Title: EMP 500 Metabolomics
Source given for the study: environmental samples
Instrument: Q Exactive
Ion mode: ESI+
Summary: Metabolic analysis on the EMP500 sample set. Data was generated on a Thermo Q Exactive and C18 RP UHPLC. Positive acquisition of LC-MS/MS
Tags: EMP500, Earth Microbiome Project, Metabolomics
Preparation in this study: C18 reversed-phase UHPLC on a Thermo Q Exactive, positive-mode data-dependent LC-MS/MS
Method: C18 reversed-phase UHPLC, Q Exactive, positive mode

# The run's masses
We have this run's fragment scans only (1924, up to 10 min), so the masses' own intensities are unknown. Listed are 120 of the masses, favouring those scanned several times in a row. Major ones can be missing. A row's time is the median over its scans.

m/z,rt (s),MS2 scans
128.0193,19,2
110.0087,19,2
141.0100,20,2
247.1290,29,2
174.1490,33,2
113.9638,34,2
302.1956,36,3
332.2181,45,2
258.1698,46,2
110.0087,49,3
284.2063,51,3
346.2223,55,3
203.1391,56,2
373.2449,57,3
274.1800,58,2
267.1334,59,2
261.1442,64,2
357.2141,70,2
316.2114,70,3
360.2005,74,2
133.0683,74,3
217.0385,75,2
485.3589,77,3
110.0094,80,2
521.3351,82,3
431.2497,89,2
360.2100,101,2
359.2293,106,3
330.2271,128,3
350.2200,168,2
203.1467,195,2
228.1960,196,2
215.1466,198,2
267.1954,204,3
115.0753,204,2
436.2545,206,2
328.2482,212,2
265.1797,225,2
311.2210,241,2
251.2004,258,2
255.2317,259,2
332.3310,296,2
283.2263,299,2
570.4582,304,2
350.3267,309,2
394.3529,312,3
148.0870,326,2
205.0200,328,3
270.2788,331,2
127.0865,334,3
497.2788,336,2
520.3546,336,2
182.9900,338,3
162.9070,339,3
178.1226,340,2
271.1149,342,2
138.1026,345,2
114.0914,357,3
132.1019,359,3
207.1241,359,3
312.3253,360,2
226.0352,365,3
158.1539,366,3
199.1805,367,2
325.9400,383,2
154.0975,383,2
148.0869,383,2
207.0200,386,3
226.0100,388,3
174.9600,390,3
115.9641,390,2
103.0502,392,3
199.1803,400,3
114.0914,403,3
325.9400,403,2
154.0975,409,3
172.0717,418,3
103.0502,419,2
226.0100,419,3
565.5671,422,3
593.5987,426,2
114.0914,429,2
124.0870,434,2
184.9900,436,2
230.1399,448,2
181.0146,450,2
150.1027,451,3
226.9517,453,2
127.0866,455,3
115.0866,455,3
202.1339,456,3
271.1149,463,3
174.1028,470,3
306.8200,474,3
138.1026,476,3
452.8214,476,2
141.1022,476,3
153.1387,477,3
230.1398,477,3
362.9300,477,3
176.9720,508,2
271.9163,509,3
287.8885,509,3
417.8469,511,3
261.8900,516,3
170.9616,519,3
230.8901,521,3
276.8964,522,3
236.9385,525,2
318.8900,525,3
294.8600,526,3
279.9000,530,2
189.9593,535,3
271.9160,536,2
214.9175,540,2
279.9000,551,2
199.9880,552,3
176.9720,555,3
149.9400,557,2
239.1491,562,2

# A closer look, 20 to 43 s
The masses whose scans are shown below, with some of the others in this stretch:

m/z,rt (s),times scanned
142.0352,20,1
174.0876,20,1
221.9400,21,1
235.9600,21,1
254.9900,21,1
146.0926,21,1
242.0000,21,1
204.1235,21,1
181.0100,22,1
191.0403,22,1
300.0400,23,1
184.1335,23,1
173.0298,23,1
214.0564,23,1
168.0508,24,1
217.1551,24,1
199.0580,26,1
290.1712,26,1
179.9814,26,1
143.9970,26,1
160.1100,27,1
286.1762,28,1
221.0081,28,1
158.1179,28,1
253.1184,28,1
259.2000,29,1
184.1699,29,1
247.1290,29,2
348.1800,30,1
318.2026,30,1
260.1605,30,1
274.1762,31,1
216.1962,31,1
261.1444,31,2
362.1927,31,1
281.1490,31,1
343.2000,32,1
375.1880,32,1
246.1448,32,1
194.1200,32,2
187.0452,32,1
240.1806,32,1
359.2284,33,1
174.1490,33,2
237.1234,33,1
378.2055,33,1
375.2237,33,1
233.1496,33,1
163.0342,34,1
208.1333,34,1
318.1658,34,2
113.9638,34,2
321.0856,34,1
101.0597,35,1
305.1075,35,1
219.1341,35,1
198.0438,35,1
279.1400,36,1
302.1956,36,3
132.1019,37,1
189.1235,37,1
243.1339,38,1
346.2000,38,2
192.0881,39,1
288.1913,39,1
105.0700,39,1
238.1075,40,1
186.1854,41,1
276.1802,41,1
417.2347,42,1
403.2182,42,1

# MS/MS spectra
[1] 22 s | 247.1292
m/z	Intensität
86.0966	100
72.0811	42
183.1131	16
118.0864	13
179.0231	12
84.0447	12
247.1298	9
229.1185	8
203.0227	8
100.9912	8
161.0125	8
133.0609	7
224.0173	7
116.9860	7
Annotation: Ion C10H19N2O5+, likely [M+H]+ of C10H18N2O5; structure open. Estimated probability 0.90. Class: Carboxylic acids and derivatives.
Assigned peaks:
  72.0811 C4H10N+ (C6H9NO5 lost)
  84.0447 C4H6NO+ (C6H13NO4 lost)
  86.0966 C5H12N+ (C5H7NO5 lost)
  118.0864 C5H12NO2+ (C5H7NO3 lost)
  133.0609 C4H9N2O3+ (C6H10O2 lost)
  183.1131 C9H15N2O2+ (CH2O2 + H2O lost)
  229.1185 C10H17N2O4+ (H2O lost)
  247.1298 C10H19N2O5+ precursor
Ranked candidates for C10H18N2O5 [M+H]+:
  Ile-Asp, CCC(C)C(N)C(=O)NC(CC(=O)O)C(=O)O 14%
  Leu-Asp, CC(C)CC(N)C(=O)NC(CC(=O)O)C(=O)O 12%
  Asp-Ile, CCC(C)C(NC(=O)C(N)CC(=O)O)C(=O)O 3%
  something else 71%

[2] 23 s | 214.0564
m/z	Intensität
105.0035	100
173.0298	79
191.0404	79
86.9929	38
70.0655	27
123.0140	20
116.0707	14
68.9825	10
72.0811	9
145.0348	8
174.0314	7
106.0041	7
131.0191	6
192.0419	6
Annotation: Unassigned.

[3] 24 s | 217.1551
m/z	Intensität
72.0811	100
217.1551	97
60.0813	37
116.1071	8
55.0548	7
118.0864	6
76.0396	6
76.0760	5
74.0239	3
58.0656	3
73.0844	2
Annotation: Composition C10H21N2O3+; not identified further. Estimated probability 1.00.
Assigned peaks:
  55.0548 C4H7+ (C6H14N2O3 lost)
  60.0813 C3H10N+ (C7H11NO3 lost)
  72.0811 C4H10N+ (C6H11NO3 lost)
  76.0396 C2H6NO2+ (C8H15NO lost)
  76.0760 C3H10NO+ (C7H11NO2 lost)
  116.1071 C6H14NO+ (C4H7NO2 lost)
  118.0864 C5H12NO2+ (C5H9NO lost)
  217.1551 C10H21N2O3+ precursor

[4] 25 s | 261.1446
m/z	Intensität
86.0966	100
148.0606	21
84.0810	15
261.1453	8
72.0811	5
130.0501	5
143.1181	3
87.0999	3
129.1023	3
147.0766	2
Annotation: Putatively Leu-Glu (C11H20N2O5, [M+H]+): O=C(NC(CCC(=O)O)C(=O)O)C(N)CC(C)C Stereochemistry is not determined.
Assigned peaks:
  72.0811 C4H10N+ (C7H11NO5 lost)
  84.0810 C5H10N+ (C6H11NO5 lost)
  86.0966 C5H12N+ (C6H9NO5 lost)
  129.1023 C6H13N2O+ (C5H8O4 lost)
  130.0501 C5H8NO3+ (C6H13NO2 lost)
  143.1181 C7H15N2O+ (C4H6O4 lost)
  147.0766 C5H11N2O3+ (C6H10O2 lost)
  148.0606 C5H10NO4+ (C6H11NO lost)
  261.1453 C11H21N2O5+ precursor

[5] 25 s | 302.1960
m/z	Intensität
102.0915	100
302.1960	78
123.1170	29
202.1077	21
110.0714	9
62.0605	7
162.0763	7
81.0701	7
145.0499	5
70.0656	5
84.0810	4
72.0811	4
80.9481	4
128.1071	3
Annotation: [M+H]+ of C15H27NO5; best candidate, uncertain: CC1(C)CC(OC(=O)CCC(=O)O)CC(C)(C)N1CCO. Estimated probability 0.61.
Assigned peaks:
  62.0605 C2H8NO+
  70.0656 C4H8N+
  81.0701 C6H9+
  84.0810 C5H10N+
  102.0915 C5H12NO+
  123.1170 C9H15+ (C6H13NO5 lost)
  145.0499 C6H9O4+ (C9H19NO lost)
  162.0763 C6H12NO4+ (C9H16O lost)
  202.1077 C9H16NO4+ (C6H12O lost)
  302.1960 C15H28NO5+ precursor
Ranked candidates for C15H27NO5 [M+H]+:
  CC1(C)CC(OC(=O)CCC(=O)O)CC(C)(C)N1CCO 61%
  CC1(C)CC(O)CC(C)(C)N1CCOC(=O)CCC(=O)O 5%
  CCON1C(C)(C)CC(OC(=O)CCC(=O)O)CC1(C)C 4%
  CC(O)N1C(C)(C)CC(OC(=O)CCC(=O)O)CC1(C)C 3%
  something else 27%

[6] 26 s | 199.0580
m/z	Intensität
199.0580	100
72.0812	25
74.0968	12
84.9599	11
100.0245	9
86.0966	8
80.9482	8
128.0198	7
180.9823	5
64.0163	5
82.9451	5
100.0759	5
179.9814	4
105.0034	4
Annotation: Not annotated.

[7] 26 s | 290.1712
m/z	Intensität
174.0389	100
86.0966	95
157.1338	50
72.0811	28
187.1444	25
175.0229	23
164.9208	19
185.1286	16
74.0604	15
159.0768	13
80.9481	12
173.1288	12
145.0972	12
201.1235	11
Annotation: Ion C12H24N3O5+, likely [M+H]+ of C12H23N3O5; structure open. Estimated probability 0.95.
Assigned peaks:
  72.0811 C4H10N+
  74.0604 C3H8NO+
  86.0966 C5H12N+
  145.0972 C6H13N2O2+ (C6H11NO3 lost)
  157.1338 C8H17N2O+ (C4H7NO4 lost)
  159.0768 C6H11N2O3+ (C6H13NO2 lost)
  173.1288 C8H17N2O2+ (C4H7NO3 lost)
  174.0389 C6H8NO5+ (C6H16N2 lost)
  185.1286 C9H17N2O2+ (C3H7NO3 lost)
  187.1444 C9H19N2O2+ (C3H5NO3 lost)
  201.1235 C9H17N2O3+ (C3H7NO2 lost)
Ranked candidates for C12H23N3O5 [M+H]+:
  Leu-Ala-Ser, CC(C)CC(N)C(=O)NC(C)C(=O)NC(CO)C(=O)O 14%
  something else 86%

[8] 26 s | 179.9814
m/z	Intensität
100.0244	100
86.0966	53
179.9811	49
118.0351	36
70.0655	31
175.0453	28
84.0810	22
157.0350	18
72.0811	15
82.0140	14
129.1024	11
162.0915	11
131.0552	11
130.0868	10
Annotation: Neutral losses: SO3 to 100.0244.

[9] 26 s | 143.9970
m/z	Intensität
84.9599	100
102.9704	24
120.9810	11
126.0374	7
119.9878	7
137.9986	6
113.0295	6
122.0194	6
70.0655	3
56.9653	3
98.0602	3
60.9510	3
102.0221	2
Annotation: Likely inorganic or metal-containing ion. Estimated probability 0.80.

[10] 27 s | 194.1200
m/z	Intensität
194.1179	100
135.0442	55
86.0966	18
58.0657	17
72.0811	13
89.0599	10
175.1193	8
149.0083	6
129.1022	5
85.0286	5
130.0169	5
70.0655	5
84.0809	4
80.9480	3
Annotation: Ion C11H16NO2+, likely [M+H]+ of C11H15NO2; structure open. Estimated probability 0.83.
Assigned peaks:
  58.0657 C3H8N+ (C8H8O2 lost)
  70.0655 C4H8N+ (C7H8O2 lost)
  72.0811 C4H10N+ (C7H6O2 lost)
  84.0809 C5H10N+ (C6H6O2 lost)
  85.0286 C4H5O2+ (C7H11N lost)
  86.0966 C5H12N+ (C6H4O2 lost)
  135.0442 C8H7O2+ (C3H9N lost)
  194.1179 C11H16NO2+ precursor

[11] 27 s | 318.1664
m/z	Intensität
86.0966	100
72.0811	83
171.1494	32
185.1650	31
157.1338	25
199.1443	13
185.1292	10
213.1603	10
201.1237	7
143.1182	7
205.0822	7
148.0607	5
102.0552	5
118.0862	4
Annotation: Ion C13H24N3O6+, likely [M+H]+ of C13H23N3O6; structure open. Estimated probability 0.98.
Assigned peaks:
  72.0811 C4H10N+
  86.0966 C5H12N+
  102.0552 C4H8NO2+
  118.0862 C5H12NO2+
  143.1182 C7H15N2O+ (C6H9NO5 lost)
  148.0607 C5H10NO4+ (C8H14N2O2 lost)
  157.1338 C8H17N2O+ (C5H7NO5 lost)
  171.1494 C9H19N2O+ (C4H5NO5 lost)
  185.1292 C9H17N2O2+ (C4H7NO4 lost)
  185.1650 C10H21N2O+ (C3H3NO5 lost)
  199.1443 C10H19N2O2+ (C3H5NO4 lost)
  201.1237 C9H17N2O3+ (C4H7NO3 lost)
  205.0822 C7H13N2O5+ (C6H11NO lost)
  213.1603 C11H21N2O2+ (C2H3NO4 lost)
Ranked candidates for C13H23N3O6 [M+H]+:
  Ala-Val-Glu, CC(N)C(=O)NC(C(=O)NC(CCC(=O)O)C(=O)O)C(C)C 9%
  Val-Ala-Glu, CC(NC(=O)C(N)C(C)C)C(=O)NC(CCC(=O)O)C(=O)O 7%
  Gly-Ile-Glu, CCC(C)C(NC(=O)CN)C(=O)NC(CCC(=O)O)C(=O)O 3%
  something else 81%

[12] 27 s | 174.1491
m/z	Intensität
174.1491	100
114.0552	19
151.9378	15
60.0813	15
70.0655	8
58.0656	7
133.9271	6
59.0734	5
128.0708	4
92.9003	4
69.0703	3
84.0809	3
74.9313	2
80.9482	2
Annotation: Composition C9H20NO2+; not identified further.

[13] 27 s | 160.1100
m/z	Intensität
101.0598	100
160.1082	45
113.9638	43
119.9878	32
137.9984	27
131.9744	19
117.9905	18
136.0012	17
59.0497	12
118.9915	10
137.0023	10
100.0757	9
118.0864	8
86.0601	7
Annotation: Ion C6H14N3O2+, likely [M+H]+ of C6H13N3O2; structure open.

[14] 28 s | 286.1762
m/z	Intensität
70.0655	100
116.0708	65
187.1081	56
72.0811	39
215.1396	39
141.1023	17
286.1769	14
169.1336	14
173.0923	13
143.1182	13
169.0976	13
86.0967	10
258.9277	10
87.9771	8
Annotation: Ion C13H24N3O4+, likely [M+H]+ of C13H23N3O4; structure open. Estimated probability 0.97.
Assigned peaks:
  70.0655 C4H8N+
  72.0811 C4H10N+
  86.0967 C5H12N+
  116.0708 C5H10NO2+ (C8H14N2O2 lost)
  141.1023 C7H13N2O+ (C6H11NO3 lost)
  143.1182 C7H15N2O+ (C6H9NO3 lost)
  169.0976 C8H13N2O2+ (C5H11NO2 lost)
  169.1336 C9H17N2O+ (C4H7NO3 lost)
  173.0923 C7H13N2O3+ (C6H11NO lost)
  187.1081 C8H15N2O3+ (C5H9NO lost)
  215.1396 C10H19N2O3+ (C3H5NO lost)
  286.1769 C13H24N3O4+ precursor

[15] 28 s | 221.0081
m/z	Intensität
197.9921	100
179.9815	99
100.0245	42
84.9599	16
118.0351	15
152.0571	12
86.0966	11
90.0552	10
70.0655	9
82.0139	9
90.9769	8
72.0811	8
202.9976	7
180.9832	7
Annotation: Not annotated.

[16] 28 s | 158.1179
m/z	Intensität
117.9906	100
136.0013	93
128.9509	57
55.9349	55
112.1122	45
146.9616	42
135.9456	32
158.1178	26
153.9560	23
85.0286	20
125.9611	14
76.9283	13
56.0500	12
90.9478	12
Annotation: Ion C8H16NO2+, likely [M+H]+ of C8H15NO2; structure open. Some main peaks are unassigned, so the spectrum may be mixed.

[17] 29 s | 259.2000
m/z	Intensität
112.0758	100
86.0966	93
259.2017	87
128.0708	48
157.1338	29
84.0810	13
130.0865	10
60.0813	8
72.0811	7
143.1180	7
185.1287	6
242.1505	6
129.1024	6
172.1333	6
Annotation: Composition C13H27N2O3+; not identified further. Estimated probability 1.00.
Assigned peaks:
  60.0813 C3H10N+ (C10H17NO3 lost)
  72.0811 C4H10N+ (C9H17NO3 lost)
  84.0810 C5H10N+ (C8H17NO3 lost)
  86.0966 C5H12N+ (C8H15NO3 lost)
  112.0758 C6H10NO+ (C7H17NO2 lost)
  128.0708 C6H10NO2+ (C7H17NO lost)
  129.1024 C6H13N2O+ (C7H14O2 lost)
  130.0865 C6H12NO2+ (C7H15NO lost)
  143.1180 C7H15N2O+ (C6H12O2 lost)
  157.1338 C8H17N2O+ (C5H10O2 lost)
  172.1333 C9H18NO2+ (C4H9NO lost)
  185.1287 C9H17N2O2+ (C4H10O lost)
  259.2017 C13H27N2O3+ precursor

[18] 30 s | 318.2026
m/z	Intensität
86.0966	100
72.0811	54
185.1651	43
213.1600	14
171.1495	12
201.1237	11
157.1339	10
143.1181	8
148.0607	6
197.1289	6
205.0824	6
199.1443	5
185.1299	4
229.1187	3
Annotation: Ion C14H28N3O5+, likely [M+H]+ of C14H27N3O5; structure open. Estimated probability 0.96. Class: Polypeptides.
Assigned peaks:
  72.0811 C4H10N+
  86.0966 C5H12N+
  143.1181 C7H15N2O+ (C7H13NO4 lost)
  148.0607 C5H10NO4+ (C9H18N2O lost)
  157.1339 C8H17N2O+ (C6H11NO4 lost)
  171.1495 C9H19N2O+ (C5H9NO4 lost)
  185.1651 C10H21N2O+ (C4H7NO4 lost)
  197.1289 C10H17N2O2+ (C4H11NO3 lost)
  199.1443 C10H19N2O2+ (C4H9NO3 lost)
  201.1237 C9H17N2O3+ (C5H11NO2 lost)
  205.0824 C7H13N2O5+ (C7H15N lost)
  213.1600 C11H21N2O2+ (C3H7NO3 lost)
Ranked candidates for C14H27N3O5 [M+H]+:
  Val-Ile-Ser, CCC(C)C(NC(=O)C(N)C(C)C)C(=O)NC(CO)C(=O)O 13%
  Val-Leu-Ser, CC(C)CC(NC(=O)C(N)C(C)C)C(=O)NC(CO)C(=O)O 6%
  Ile-Val-Ser, CCC(C)C(N)C(=O)NC(C(=O)NC(CO)C(=O)O)C(C)C 6%
  Leu-Val-Ser, CC(C)CC(N)C(=O)NC(C(=O)NC(CO)C(=O)O)C(C)C 3%
  something else 72%

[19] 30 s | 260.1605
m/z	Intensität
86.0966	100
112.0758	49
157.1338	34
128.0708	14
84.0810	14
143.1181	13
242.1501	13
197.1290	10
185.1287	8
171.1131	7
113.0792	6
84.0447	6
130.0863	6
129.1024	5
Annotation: Ion C11H22N3O4+, likely [M+H]+ of C11H21N3O4; structure open. Estimated probability 0.95.
Assigned peaks:
  84.0447 C4H6NO+ (C7H16N2O3 lost)
  84.0810 C5H10N+ (C6H12N2O4 lost)
  86.0966 C5H12N+ (C6H10N2O4 lost)
  112.0758 C6H10NO+ (C5H12N2O3 lost)
  128.0708 C6H10NO2+ (C5H12N2O2 lost)
  129.1024 C6H13N2O+ (C5H9NO3 lost)
  130.0863 C6H12NO2+ (C5H10N2O2 lost)
  143.1181 C7H15N2O+ (C4H7NO3 lost)
  157.1338 C8H17N2O+ (C3H5NO3 lost)
  171.1131 C8H15N2O2+ (C3H7NO2 lost)
  185.1287 C9H17N2O2+ (C2H5NO2 lost)
  197.1290 C10H17N2O2+ (CH5NO2 lost)
  242.1501 C11H20N3O3+ (H2O lost)

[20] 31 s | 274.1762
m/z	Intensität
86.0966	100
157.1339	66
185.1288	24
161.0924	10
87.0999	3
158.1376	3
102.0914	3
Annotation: Ion C12H24N3O4+, likely [M+H]+ of C12H23N3O4; structure open. Estimated probability 0.99.
Assigned peaks:
  86.0966 C5H12N+ (C7H12N2O4 lost)
  157.1339 C8H17N2O+ (C4H7NO3 lost)
  161.0924 C6H13N2O3+ (C6H11NO lost)
  185.1288 C9H17N2O2+ (C3H7NO2 lost)
Ranked candidates for C12H23N3O4 [M+H]+:
  Ile-Ala-Ala, CCC(C)C(N)C(=O)NC(C)C(=O)NC(C)C(=O)O 13%
  Leu-Ala-Ala, CC(C)CC(N)C(=O)NC(C)C(=O)NC(C)C(=O)O 7%
  Ala-Ile-Ala, CCC(C)C(NC(=O)C(C)N)C(=O)NC(C)C(=O)O 5%
  Ala-Leu-Ala, CC(C)CC(NC(=O)C(C)N)C(=O)NC(C)C(=O)O 3%
  something else 72%

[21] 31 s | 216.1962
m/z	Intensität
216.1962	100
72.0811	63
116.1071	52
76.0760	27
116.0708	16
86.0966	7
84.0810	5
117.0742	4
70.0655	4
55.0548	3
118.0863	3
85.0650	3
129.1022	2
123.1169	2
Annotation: Ion C12H26NO2+, likely [M+H]+ of C12H25NO2; structure open. Estimated probability 0.96.
Assigned peaks:
  55.0548 C4H7+ (C8H19NO2 lost)
  70.0655 C4H8N+ (C8H18O2 lost)
  72.0811 C4H10N+ (C8H16O2 lost)
  76.0760 C3H10NO+ (C9H16O lost)
  84.0810 C5H10N+ (C7H16O2 lost)
  85.0650 C5H9O+ (C7H17NO lost)
  86.0966 C5H12N+ (C7H14O2 lost)
  116.0708 C5H10NO2+ (C7H16 lost)
  116.1071 C6H14NO+ (C6H12O lost)
  118.0863 C5H12NO2+ (C7H14 lost)
  216.1962 C12H26NO2+ precursor
Ranked candidates:
  1-(2-hydroxypropyl)-2,2,6,6-tetramethylpiperidin-4-ol, CC(O)CN1C(C)(C)CC(O)CC1(C)C as [M+H]+ 15%
  1-(3-hydroxypropyl)-2,2,6,6-tetramethylpiperidin-4-ol, CC1(C)CC(O)CC(C)(C)N1CCCO as [M+H]+ (in silico) 8%
  CC1(C)CC(O)CC(C)(C)[N+]1(C)CCO as [M]+ 3%
  something else 74%

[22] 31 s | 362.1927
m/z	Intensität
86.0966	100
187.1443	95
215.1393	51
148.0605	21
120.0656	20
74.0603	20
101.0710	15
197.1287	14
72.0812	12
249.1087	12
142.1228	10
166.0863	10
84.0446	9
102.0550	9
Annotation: Ion C15H28N3O7+, likely [M+H]+ of C15H27N3O7; structure open. Estimated probability 0.98. Class: Polypeptides.
Assigned peaks:
  72.0812 C4H10N+
  74.0603 C3H8NO+
  84.0446 C4H6NO+
  86.0966 C5H12N+
  101.0710 C4H9N2O+
  102.0550 C4H8NO2+
  120.0656 C4H10NO3+
  142.1228 C8H16NO+
  148.0605 C5H10NO4+
  166.0863 C9H12NO2+ (C6H16N2O5 lost)
  187.1443 C9H19N2O2+ (C6H9NO5 lost)
  197.1287 C10H17N2O2+ (C5H11NO5 lost)
  215.1393 C10H19N2O3+ (C5H9NO4 lost)
  249.1087 C9H17N2O6+ (C6H11NO lost)
Ranked candidates for C15H27N3O7 [M+H]+:
  Leu-Thr-Glu, CC(C)CC(N)C(=O)NC(C(=O)NC(CCC(=O)O)C(=O)O)C(C)O 12%
  Ile-Thr-Glu, CCC(C)C(N)C(=O)NC(C(=O)NC(CCC(=O)O)C(=O)O)C(C)O 9%
  something else 79%

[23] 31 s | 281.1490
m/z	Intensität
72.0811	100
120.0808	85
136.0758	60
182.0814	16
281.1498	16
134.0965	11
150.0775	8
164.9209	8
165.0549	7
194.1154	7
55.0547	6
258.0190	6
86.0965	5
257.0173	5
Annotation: Ion C14H21N2O4+, likely [M+H]+ of C14H20N2O4; structure open. Estimated probability 0.96.
Assigned peaks:
  55.0547 C4H7+
  72.0811 C4H10N+
  86.0965 C5H12N+ (C9H9NO4 lost)
  120.0808 C8H10N+ (C6H11NO4 lost)
  134.0965 C9H12N+ (C5H9NO4 lost)
  136.0758 C8H10NO+ (C6H11NO3 lost)
  165.0549 C9H9O3+ (C5H12N2O lost)
  182.0814 C9H12NO3+ (C5H9NO lost)
  281.1498 C14H21N2O4+ precursor
Ranked candidates for C14H20N2O4 [M+H]+:
  Val-Tyr, CC(C)C(N)C(=O)NC(Cc1ccc(O)cc1)C(=O)O 17%
  Tyrosyl-Valine, CC(C)C(NC(=O)C(N)Cc1ccc(O)cc1)C(=O)O 4%
  something else 79%

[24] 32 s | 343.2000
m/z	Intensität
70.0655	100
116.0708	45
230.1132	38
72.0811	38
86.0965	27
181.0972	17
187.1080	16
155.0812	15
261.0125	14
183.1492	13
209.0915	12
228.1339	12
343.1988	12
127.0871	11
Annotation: Ion C15H27N4O5+, likely [M+H]+ of C15H26N4O5; structure open. Estimated probability 0.95.
Assigned peaks:
  70.0655 C4H8N+
  72.0811 C4H10N+
  86.0965 C5H12N+
  116.0708 C5H10NO2+
  127.0871 C6H11N2O+
  155.0812 C7H11N2O2+ (C8H16N2O3 lost)
  181.0972 C9H13N2O2+ (C6H14N2O3 lost)
  183.1492 C10H19N2O+ (C5H8N2O4 lost)
  187.1080 C8H15N2O3+ (C7H12N2O2 lost)
  209.0915 C10H13N2O3+ (C5H14N2O2 lost)
  228.1339 C10H18N3O3+ (C5H9NO2 lost)
  230.1132 C9H16N3O4+ (C6H11NO lost)
  343.1988 C15H27N4O5+ precursor

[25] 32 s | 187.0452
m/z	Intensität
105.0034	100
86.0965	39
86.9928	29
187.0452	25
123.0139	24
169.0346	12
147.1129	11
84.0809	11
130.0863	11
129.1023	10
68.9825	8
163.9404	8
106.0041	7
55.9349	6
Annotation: Neutral losses: H2O to 169.0346.

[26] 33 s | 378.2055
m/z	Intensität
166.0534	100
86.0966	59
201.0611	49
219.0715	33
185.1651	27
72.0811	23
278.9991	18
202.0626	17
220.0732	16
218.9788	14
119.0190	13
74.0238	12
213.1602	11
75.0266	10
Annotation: Ion C16H32N3O5S+, likely [M+H]+ of C16H31N3O5S; structure open. Estimated probability 0.79. Class: Polypeptides.
Assigned peaks:
  72.0811 C4H10N+
  74.0238 C2H4NO2+
  75.0266 C3H7S+
  86.0966 C5H12N+
  166.0534 C5H12NO3S+
  185.1651 C10H21N2O+ (C6H11NO4S lost)
  201.0611 C12H11NS+•
  213.1602 C11H21N2O2+ (C5H11NO3S lost)
Ranked candidates for C16H31N3O5S [M+H]+:
  CC(C)CC(N)C(=O)NC(C(=O)NC(CCS(C)=O)C(=O)O)C(C)C (in silico) 12%
  CCC(C)C(N)C(=O)NC(C(=O)NC(CCS(C)=O)C(=O)O)C(C)C (in silico) 7%
  something else 81%

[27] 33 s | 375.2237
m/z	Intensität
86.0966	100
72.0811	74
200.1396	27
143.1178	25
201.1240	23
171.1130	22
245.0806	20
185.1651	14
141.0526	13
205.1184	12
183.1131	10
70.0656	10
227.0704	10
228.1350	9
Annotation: Ion formula probably C16H31N4O6+. Another ion of the same compound would help confirm this. Estimated probability 0.69.
Assigned peaks:
  70.0656 C4H8N+
  72.0811 C4H10N+
  86.0966 C5H12N+
  141.0526 C5H7N3O2+•
  143.1178 C7H15N2O+
  171.1130 C8H15N2O2+
  183.1131 C9H15N2O2+ (C7H16N2O4 lost)
  185.1651 C10H21N2O+ (C6H10N2O5 lost)
  200.1396 C9H18N3O2+ (C7H13NO4 lost)
  201.1240 C9H17N2O3+ (C7H14N2O3 lost)
  205.1184 C8H17N2O4+ (C8H14N2O2 lost)
  228.1350 C10H18N3O3+ (C6H13NO3 lost)

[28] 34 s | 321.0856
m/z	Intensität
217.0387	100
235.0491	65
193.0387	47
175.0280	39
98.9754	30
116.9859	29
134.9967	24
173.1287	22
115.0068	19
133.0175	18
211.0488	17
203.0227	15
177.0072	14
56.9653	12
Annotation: Probably not a sample metabolite as such: calcium adduct ion, CaC11H21O8+. Estimated probability 0.82.

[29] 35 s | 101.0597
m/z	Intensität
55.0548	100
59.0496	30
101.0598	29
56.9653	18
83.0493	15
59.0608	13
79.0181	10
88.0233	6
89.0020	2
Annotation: [M+H]+ of C5H8O2; best candidate, uncertain: 5-valerolactone, O=C1CCCCO1. Estimated probability 0.62.
Assigned peaks:
  55.0548 C4H7+ (CH2O2 lost)
  59.0496 C3H7O+ (C2H2O lost)
  83.0493 C5H7O+ (H2O lost)
  101.0598 C5H9O2+ precursor
Ranked candidates for C5H8O2 [M+H]+:
  5-valerolactone, O=C1CCCCO1 62%
  Gamma-Valerolactone, CC1CCC(=O)O1 5%
  something else 33%

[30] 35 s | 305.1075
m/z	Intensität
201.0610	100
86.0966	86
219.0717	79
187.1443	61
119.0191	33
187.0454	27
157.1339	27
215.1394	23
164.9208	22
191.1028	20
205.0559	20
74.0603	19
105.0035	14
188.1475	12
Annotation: Elutes with scan 4, and the two masses fit one molecule, C11H20N2O5, as [M+H]+ there and [M+2Na-H]+ here. From this scan alone: By mass alone: 86.0966 C5H12N+, 74.0603 C3H8NO+. Often a marker: 86.0966 (leucine or isoleucine immonium); isomers are possible. Candidate ion formulas, none certain: C12H22N2O3PS+ 0.09.

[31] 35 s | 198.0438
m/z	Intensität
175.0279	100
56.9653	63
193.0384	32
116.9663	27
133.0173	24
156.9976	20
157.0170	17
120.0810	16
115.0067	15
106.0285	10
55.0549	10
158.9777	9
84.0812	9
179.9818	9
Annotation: Probably not a sample metabolite as such: calcium adduct ion, CaC7H12NO3+. Estimated probability 0.61.

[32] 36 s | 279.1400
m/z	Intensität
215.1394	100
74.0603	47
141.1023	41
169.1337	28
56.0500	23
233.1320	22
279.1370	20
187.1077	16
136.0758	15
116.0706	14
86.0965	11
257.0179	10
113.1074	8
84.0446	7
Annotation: By mass alone: 74.0603 C3H8NO+, 56.0500 C3H6N+.

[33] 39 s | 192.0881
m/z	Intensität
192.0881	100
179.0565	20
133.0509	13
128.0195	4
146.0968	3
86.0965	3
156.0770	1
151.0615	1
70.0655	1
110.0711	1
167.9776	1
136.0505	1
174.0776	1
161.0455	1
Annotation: Ion C8H10N5O+, likely [M+H]+ of C8H9N5O; structure open.

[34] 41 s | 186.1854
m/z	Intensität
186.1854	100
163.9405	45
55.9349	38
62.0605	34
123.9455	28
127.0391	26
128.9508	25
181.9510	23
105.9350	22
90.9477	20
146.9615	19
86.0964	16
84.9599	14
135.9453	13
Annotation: Composition C11H24NO+; not identified further. This scan alone may not settle the call. Some main peaks are unassigned, so the spectrum may be mixed.

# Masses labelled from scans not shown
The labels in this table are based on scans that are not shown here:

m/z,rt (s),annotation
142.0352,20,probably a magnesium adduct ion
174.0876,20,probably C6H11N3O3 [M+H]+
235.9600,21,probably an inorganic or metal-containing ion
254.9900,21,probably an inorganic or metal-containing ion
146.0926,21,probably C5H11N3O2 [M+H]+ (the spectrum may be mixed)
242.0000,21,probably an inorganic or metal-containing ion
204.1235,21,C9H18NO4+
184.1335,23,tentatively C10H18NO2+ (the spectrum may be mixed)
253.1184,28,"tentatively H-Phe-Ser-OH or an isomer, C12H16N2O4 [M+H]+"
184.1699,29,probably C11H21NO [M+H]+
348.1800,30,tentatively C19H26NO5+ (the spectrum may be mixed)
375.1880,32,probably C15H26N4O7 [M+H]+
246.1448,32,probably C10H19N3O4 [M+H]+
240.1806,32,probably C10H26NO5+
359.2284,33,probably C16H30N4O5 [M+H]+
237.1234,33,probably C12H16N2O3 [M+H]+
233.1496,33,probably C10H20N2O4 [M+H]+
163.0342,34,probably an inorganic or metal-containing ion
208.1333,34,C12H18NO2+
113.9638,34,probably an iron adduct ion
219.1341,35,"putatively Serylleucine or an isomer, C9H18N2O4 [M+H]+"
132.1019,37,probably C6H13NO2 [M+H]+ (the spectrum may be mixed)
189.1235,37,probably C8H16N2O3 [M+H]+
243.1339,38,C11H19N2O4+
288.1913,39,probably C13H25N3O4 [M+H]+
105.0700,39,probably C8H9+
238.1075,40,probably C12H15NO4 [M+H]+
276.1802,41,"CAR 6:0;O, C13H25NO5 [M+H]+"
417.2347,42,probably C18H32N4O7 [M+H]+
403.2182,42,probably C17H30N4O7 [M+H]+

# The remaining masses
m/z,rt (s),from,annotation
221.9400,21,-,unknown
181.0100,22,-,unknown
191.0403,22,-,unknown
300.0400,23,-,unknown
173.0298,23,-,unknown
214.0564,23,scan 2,unknown
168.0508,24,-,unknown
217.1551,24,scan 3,C10H21N2O3+
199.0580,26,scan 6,unknown
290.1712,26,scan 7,probably C12H23N3O5 [M+H]+
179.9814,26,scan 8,unknown
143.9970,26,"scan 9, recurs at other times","probably an inorganic or metal-containing ion (perhaps background, or a peak's tail)"
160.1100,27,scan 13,probably C6H13N3O2 [M+H]+
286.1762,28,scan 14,probably C13H23N3O4 [M+H]+
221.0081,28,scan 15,unknown
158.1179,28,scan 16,probably C8H15NO2 [M+H]+ (the spectrum may be mixed)
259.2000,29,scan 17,C13H27N2O3+
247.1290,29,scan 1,probably C10H18N2O5 [M+H]+
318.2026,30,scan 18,probably C14H27N3O5 [M+H]+
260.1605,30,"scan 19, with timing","probably C11H21N3O4 [M+H]+, though it may just be [M+2Na-H]+ of the molecule that gives 216.1962 (C12H25NO2)"
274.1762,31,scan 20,probably C12H23N3O4 [M+H]+
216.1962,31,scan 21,probably C12H25NO2 [M+H]+
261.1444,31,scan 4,"putatively Leu-Glu or an isomer, C11H20N2O5 [M+H]+"
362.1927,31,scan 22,probably C15H27N3O7 [M+H]+
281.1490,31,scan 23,probably C14H20N2O4 [M+H]+
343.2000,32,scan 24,probably C15H26N4O5 [M+H]+
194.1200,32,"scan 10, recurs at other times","probably C11H15NO2 [M+H]+ (perhaps background, or a peak's tail)"
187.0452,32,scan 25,unknown
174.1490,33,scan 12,probably C9H20NO2+
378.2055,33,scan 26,probably C16H31N3O5S [M+H]+
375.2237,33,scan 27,tentatively C16H31N4O6+
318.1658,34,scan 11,probably C13H23N3O6 [M+H]+
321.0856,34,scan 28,probably a calcium adduct ion
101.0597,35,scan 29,"tentatively 5-valerolactone, C5H8O2 [M+H]+"
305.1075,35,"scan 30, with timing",probably [M+2Na-H]+ of the molecule that gives 261.1444 (putatively Leu-Glu or an isomer)
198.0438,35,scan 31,probably a calcium adduct ion
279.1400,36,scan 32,unknown
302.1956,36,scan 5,"tentatively CC1(C)CC(OC(=O)CCC(=O)O)CC(C)(C)N1CCO, C15H27NO5 [M+H]+, usually a lab contaminant"
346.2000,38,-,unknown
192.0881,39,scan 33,probably C8H9N5O [M+H]+
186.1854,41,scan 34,probably C11H24NO+ (the spectrum may be mixed)

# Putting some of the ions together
- At 31 s, 2 masses probably come from one molecule, putatively Leu-Glu or an isomer (C11H20N2O5): 261.1444 [M+H]+ and 305.1075 [M+2Na-H]+.